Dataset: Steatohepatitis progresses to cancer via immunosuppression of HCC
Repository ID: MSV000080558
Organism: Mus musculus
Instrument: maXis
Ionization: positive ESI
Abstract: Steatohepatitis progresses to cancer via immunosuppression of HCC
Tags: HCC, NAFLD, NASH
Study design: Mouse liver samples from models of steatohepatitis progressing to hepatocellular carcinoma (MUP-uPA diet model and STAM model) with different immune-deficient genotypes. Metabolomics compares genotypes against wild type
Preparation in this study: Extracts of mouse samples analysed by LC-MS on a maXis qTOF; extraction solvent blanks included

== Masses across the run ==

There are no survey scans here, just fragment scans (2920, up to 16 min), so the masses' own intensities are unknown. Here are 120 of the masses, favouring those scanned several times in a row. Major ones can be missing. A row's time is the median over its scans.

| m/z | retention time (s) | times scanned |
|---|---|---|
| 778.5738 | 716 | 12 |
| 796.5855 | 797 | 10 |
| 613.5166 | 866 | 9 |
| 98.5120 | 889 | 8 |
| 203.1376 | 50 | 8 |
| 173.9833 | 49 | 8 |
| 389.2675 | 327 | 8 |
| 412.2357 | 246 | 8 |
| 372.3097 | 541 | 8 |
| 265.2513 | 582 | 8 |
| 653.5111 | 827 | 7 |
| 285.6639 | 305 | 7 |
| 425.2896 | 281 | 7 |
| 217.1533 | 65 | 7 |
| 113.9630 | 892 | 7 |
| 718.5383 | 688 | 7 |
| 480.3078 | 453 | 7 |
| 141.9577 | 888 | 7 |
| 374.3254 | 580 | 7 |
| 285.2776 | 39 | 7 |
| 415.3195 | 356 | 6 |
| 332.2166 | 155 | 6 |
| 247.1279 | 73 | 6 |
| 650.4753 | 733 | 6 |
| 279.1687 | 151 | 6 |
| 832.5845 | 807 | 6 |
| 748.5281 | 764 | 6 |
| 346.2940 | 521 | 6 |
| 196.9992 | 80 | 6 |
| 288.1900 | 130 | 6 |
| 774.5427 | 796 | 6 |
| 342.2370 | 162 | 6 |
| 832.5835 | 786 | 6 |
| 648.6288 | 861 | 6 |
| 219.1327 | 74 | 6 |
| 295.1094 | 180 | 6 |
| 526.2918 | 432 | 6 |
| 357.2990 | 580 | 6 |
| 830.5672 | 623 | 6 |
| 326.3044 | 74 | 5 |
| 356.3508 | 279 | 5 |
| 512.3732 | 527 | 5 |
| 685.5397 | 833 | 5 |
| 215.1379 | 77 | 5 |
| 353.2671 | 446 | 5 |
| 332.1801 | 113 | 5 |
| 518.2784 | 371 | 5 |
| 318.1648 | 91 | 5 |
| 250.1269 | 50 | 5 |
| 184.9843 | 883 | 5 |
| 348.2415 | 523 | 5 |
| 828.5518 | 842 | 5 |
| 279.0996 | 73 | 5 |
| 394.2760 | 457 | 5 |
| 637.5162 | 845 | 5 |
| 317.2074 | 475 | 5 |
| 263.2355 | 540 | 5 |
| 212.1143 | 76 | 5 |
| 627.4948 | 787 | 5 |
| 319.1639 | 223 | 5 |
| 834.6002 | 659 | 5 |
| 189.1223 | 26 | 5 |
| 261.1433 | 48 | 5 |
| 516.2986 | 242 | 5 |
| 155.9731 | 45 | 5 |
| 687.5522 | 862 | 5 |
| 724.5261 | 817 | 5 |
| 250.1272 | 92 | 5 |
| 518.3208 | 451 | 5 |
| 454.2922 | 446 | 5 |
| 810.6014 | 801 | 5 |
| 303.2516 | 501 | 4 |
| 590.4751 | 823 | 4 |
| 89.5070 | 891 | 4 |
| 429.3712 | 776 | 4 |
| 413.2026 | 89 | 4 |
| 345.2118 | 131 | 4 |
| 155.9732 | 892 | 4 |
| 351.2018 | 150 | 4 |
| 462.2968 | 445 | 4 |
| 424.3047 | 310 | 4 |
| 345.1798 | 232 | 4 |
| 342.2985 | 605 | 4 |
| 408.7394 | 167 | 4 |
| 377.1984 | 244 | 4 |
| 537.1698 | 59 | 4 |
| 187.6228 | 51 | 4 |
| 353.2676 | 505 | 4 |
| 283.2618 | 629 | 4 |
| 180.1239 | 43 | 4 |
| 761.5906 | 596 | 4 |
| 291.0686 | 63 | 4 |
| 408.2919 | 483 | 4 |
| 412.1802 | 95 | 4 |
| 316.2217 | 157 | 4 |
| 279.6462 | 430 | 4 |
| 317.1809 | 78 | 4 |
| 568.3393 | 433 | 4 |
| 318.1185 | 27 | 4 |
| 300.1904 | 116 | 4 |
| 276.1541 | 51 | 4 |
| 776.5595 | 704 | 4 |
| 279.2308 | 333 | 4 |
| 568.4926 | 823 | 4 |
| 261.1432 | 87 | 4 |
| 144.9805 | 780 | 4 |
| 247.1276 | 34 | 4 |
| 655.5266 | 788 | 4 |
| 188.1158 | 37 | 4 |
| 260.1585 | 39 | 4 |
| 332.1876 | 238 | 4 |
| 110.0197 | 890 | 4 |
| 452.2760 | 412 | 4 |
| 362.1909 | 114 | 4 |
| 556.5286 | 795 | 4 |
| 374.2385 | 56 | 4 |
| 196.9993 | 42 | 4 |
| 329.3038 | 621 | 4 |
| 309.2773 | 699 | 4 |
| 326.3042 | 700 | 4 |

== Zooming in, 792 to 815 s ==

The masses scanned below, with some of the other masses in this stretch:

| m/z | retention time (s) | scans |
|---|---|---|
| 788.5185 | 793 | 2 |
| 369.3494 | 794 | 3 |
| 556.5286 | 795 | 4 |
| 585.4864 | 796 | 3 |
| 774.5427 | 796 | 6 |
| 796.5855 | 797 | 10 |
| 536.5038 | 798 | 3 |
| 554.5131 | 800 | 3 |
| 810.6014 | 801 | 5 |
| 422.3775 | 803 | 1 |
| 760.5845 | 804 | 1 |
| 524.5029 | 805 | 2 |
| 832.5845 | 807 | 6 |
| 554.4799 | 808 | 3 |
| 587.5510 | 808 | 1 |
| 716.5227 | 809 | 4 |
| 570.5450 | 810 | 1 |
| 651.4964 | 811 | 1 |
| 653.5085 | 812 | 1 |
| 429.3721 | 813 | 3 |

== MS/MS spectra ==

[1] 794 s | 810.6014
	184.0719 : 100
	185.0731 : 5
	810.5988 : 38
Fragments are those of a phosphatidylcholine. Mass fits PC 38:4, C46H84NO8P, as [M+H]+.

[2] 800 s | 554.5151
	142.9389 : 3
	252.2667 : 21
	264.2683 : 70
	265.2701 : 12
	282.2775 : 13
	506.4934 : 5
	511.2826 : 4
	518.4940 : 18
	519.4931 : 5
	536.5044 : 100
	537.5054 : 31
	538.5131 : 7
Neutral losses: H2O (water) to 536.5044, H4O2 (two waters) to 518.4940. [M+H]+ of C34H67NO4. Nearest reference: Cer 34:1;O3; the fit is partial.

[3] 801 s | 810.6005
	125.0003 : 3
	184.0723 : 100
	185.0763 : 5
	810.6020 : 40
Level 3: PC 38:4 | C46H84NO8P | [M+H]+.

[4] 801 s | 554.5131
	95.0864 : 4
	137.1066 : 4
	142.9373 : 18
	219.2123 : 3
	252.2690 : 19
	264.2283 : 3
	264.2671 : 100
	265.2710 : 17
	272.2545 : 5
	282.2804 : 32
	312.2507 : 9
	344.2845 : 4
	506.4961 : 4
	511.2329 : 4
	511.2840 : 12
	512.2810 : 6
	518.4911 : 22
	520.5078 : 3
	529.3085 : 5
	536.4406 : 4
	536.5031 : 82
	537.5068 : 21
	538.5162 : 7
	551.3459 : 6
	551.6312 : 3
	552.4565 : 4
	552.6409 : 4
Mass differences fit H2O to 536.5031, 2 H2O to 518.4911. Peaks explained: 536.5031 C34H66NO3+, 518.4911 C34H64NO2+, 312.2507 C18H34NO3+, 282.2804 C18H36NO+, 264.2671 C18H34N+, 252.2690 C17H34N+. Likely formula C34H67NO4 ([M+H]+, ion C34H68NO4+). Estimated probability 0.91.

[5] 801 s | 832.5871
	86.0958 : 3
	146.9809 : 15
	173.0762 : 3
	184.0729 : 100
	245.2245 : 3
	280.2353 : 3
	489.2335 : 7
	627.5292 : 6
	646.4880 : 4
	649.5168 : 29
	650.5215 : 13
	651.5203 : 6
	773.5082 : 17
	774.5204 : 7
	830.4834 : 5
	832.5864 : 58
Mass differences fit C3H9N to 773.5082. Assigned product ions: 773.5082 C43H75NaO8P+, 489.2335 C25H39NaO6P+, 146.9809 C2H5NaO4P+. Best ion formula, uncertain: C46H84NNaO8P+. Estimated probability 0.61. Class: Glycerophospholipids.

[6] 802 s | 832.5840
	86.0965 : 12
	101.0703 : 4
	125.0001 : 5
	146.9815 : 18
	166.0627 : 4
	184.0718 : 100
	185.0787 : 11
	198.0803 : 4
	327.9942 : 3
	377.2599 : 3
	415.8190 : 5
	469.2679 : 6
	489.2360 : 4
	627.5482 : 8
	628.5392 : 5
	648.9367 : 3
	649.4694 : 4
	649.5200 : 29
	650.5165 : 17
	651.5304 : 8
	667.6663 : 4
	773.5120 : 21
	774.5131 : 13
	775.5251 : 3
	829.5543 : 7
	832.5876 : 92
Mass differences fit C3H9N to 773.5120. Fragments: 773.5120 C43H75NaO8P+, 146.9815 C2H5NaO4P+. Best ion formula, uncertain: C46H84NNaO8P+. Estimated probability 0.61.

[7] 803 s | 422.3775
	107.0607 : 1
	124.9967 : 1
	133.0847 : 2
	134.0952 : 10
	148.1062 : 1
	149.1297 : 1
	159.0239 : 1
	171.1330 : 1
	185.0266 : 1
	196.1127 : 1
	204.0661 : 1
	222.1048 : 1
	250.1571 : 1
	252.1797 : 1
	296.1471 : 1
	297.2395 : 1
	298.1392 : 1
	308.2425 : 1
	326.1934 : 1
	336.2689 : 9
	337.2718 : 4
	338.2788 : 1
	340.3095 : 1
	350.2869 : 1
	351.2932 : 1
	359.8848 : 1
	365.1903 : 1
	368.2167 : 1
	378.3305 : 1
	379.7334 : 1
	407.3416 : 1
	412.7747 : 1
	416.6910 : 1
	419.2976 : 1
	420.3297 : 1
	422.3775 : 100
Assigned product ions: 336.2689 C24H34N+, 196.1127 C14H14N+, 134.0952 C9H12N+. Best ion formula, uncertain: C30H48N+.

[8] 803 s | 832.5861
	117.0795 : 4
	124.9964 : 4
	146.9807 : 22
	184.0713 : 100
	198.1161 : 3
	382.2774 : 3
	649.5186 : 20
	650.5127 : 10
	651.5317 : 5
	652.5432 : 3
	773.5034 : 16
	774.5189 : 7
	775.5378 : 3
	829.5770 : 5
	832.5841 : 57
Assigned ions: 773.5034 C43H75NaO8P+, 146.9807 C2H5NaO4P+. Best ion formula, uncertain: C46H84NNaO8P+. Estimated probability 0.61. Class: Glycerophospholipids.

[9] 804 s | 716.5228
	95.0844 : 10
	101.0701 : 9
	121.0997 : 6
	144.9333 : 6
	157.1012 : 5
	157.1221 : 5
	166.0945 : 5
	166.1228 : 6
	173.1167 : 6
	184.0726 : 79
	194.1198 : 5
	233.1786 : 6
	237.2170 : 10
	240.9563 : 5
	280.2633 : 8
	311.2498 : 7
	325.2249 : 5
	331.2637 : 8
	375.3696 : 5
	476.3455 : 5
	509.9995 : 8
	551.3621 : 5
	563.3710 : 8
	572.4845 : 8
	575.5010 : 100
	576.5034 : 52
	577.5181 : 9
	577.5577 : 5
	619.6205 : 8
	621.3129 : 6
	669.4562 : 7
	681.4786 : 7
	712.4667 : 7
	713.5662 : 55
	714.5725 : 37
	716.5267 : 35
Assigned product ions: 576.5034 C33H71NO4P+, 575.5010 C37H67O4+, 184.0726 C5H15NO4P+, 95.0844 C7H11+. Ion formula C39H75NO8P+; adduct and structure open. Estimated probability 0.99. Class: Glycerophospholipids.

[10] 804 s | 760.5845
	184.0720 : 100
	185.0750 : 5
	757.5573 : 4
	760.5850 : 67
Fragments are those of a phosphatidylcholine. Mass fits PC 34:1, C42H82NO8P, as [M+H]+.

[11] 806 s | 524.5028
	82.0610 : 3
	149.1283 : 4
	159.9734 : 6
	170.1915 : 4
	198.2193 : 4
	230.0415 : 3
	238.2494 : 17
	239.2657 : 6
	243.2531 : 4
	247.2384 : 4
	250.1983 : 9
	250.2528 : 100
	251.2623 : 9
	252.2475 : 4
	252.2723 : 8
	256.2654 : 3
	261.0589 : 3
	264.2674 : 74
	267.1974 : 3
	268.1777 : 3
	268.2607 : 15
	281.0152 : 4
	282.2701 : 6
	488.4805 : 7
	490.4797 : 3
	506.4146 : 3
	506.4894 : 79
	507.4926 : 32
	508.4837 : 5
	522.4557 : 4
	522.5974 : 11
Likely formula C33H65NO3 ([M+H]+, ion C33H66NO3+). Estimated probability 0.95. Class: Sphingolipids.

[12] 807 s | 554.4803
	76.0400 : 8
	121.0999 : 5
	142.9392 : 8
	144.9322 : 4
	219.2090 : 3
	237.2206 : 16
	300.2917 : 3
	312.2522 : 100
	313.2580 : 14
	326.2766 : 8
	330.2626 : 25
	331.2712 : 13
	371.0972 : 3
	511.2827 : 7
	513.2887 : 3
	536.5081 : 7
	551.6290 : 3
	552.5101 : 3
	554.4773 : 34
Assigned product ions: 330.2626 C18H36NO4+, 312.2522 C18H34NO3+. Likely formula C33H63NO5 ([M+H]+, ion C33H64NO5+). Estimated probability 0.93. Class: Carboxylic acids and derivatives.
Ranked candidates for C33H63NO5 [M+H]+:
  Topostin B-553, CCCCCCCCCCCCCC(CC(=O)NCC(=O)O)OC(=O)CCCCCCCCCCCC(C)C 0.17
  CC(C)CCCCCCCCCCCC(=O)OC(CCCCCCCCCCC(C)C)CC(=O)NCC(=O)O 0.14
  other 0.69

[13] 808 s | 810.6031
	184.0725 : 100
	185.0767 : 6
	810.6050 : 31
[M+H]+ of PC 38:4, C46H84NO8P (rule-based lipid annotation). Sum composition; the individual chains are not resolved.

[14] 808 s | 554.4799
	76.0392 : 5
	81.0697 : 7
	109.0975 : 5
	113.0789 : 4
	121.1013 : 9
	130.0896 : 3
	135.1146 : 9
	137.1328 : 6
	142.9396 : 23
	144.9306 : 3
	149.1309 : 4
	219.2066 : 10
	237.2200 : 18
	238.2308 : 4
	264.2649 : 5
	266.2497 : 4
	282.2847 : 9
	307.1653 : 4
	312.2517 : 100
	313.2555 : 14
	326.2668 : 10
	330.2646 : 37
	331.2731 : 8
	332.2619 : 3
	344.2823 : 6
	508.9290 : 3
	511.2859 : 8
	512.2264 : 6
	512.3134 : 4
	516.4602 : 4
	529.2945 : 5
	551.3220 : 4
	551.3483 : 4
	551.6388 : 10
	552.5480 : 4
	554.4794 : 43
Assigned product ions: 330.2646 C18H36NO4+, 312.2517 C18H34NO3+. Likely formula C33H63NO5 ([M+H]+, ion C33H64NO5+). Estimated probability 0.91. Class: Carboxylic acids and derivatives.
Ranked candidates for C33H63NO5 [M+H]+:
  Topostin B-553, CCCCCCCCCCCCCC(CC(=O)NCC(=O)O)OC(=O)CCCCCCCCCCCC(C)C 0.17
  CC(C)CCCCCCCCCCCC(=O)OC(CCCCCCCCCCC(C)C)CC(=O)NCC(=O)O 0.14
  other 0.69

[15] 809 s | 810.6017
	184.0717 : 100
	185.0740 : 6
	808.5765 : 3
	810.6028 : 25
Likely formula C46H84NO8P ([M+H]+, ion C46H85NO8P+). Estimated probability 0.97. Class: Glycerophospholipids.

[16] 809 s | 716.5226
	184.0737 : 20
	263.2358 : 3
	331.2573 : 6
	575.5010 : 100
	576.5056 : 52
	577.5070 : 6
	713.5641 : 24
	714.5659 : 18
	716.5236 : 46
Assigned ions: 576.5056 C33H71NO4P+, 575.5010 C37H67O4+. Ion formula C39H75NO8P+; adduct and structure open. Estimated probability 1.00. Class: Glycerophospholipids.

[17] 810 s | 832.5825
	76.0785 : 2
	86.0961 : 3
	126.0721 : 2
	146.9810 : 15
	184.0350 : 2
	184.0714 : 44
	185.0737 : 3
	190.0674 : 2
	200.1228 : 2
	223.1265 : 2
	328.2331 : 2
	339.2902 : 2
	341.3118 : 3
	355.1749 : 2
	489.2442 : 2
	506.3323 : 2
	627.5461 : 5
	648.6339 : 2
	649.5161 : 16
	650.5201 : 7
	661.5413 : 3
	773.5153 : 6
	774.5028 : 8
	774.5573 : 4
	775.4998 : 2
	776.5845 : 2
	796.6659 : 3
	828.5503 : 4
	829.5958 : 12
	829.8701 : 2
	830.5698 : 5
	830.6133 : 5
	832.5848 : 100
Peaks explained: 774.5028 C42H74NNaO8P+, 190.0674 C5H13NNaO5+, 146.9810 C2H5NaO4P+, 86.0961 C5H12N+. Best ion formula, uncertain: C46H84NNaO8P+. Estimated probability 0.61. Class: Glycerophospholipids.

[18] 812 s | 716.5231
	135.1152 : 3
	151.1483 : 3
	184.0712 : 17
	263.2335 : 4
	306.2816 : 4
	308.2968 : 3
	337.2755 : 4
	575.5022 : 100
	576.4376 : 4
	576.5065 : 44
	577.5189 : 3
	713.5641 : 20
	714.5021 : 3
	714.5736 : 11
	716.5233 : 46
Peaks explained: 575.5022 C37H67O4+, 263.2335 C18H31O+, 184.0712 C5H15NO4P+. Ion formula C39H75NO8P+; adduct and structure open. Estimated probability 1.00. Class: Glycerophospholipids.

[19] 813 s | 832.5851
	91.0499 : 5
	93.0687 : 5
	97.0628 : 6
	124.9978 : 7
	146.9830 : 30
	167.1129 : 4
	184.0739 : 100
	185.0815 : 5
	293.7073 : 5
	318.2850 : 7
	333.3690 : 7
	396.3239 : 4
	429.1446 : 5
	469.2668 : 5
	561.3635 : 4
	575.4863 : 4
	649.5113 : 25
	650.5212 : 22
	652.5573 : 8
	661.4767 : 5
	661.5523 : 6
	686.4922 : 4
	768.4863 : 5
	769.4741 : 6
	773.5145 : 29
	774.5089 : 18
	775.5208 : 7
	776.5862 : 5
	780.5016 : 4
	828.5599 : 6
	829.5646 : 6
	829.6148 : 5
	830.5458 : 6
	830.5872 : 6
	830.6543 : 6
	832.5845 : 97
Mass differences fit C3H9N to 773.5145. Fragment formulas: 774.5089 C44H73NO8P+, 773.5145 C45H74O8P+, 146.9830 C4H4O4P+, 124.9978 C2H6O4P+, 97.0628 C6H9O+, 93.0687 C7H9+. Tentatively the lipid PC 40:7 (C48H82NO8P, [M+H]+). Estimated probability 0.70.

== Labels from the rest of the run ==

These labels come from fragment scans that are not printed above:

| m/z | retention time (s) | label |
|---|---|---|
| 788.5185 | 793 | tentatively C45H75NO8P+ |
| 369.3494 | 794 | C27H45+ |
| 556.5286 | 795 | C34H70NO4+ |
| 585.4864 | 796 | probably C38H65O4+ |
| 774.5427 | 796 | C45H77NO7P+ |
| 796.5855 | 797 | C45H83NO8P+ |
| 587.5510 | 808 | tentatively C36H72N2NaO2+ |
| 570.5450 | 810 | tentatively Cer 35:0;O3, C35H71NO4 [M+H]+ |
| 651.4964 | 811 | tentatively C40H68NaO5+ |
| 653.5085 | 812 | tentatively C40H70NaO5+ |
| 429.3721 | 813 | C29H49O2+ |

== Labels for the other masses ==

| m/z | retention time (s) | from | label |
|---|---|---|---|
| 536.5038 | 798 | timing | probably [M+H-H2O]+ of the molecule that gives 554.5131 (tentatively Cer 34:1;O3 or an isomer) |
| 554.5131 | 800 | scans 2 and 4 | tentatively Cer 34:1;O3 or an isomer, C34H67NO4 [M+H]+ |
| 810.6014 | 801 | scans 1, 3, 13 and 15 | PC 38:4, C46H84NO8P [M+H]+ |
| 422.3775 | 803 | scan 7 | tentatively C30H48N+ |
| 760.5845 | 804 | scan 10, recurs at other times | PC 34:1, C42H82NO8P [M+H]+ (perhaps background, or a peak's tail) |
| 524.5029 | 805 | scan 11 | probably C33H65NO3 [M+H]+ |
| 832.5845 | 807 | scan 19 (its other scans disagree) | tentatively PC 40:7, C48H82NO8P [M+H]+ |
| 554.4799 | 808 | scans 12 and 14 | probably C33H63NO5 [M+H]+ |
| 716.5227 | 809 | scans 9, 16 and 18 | C39H75NO8P+ |

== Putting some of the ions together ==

- At 800 s, 2 masses probably come from one molecule, tentatively Cer 34:1;O3 or an isomer (C34H67NO4): 554.5131 [M+H]+ and 536.5038 [M+H-H2O]+.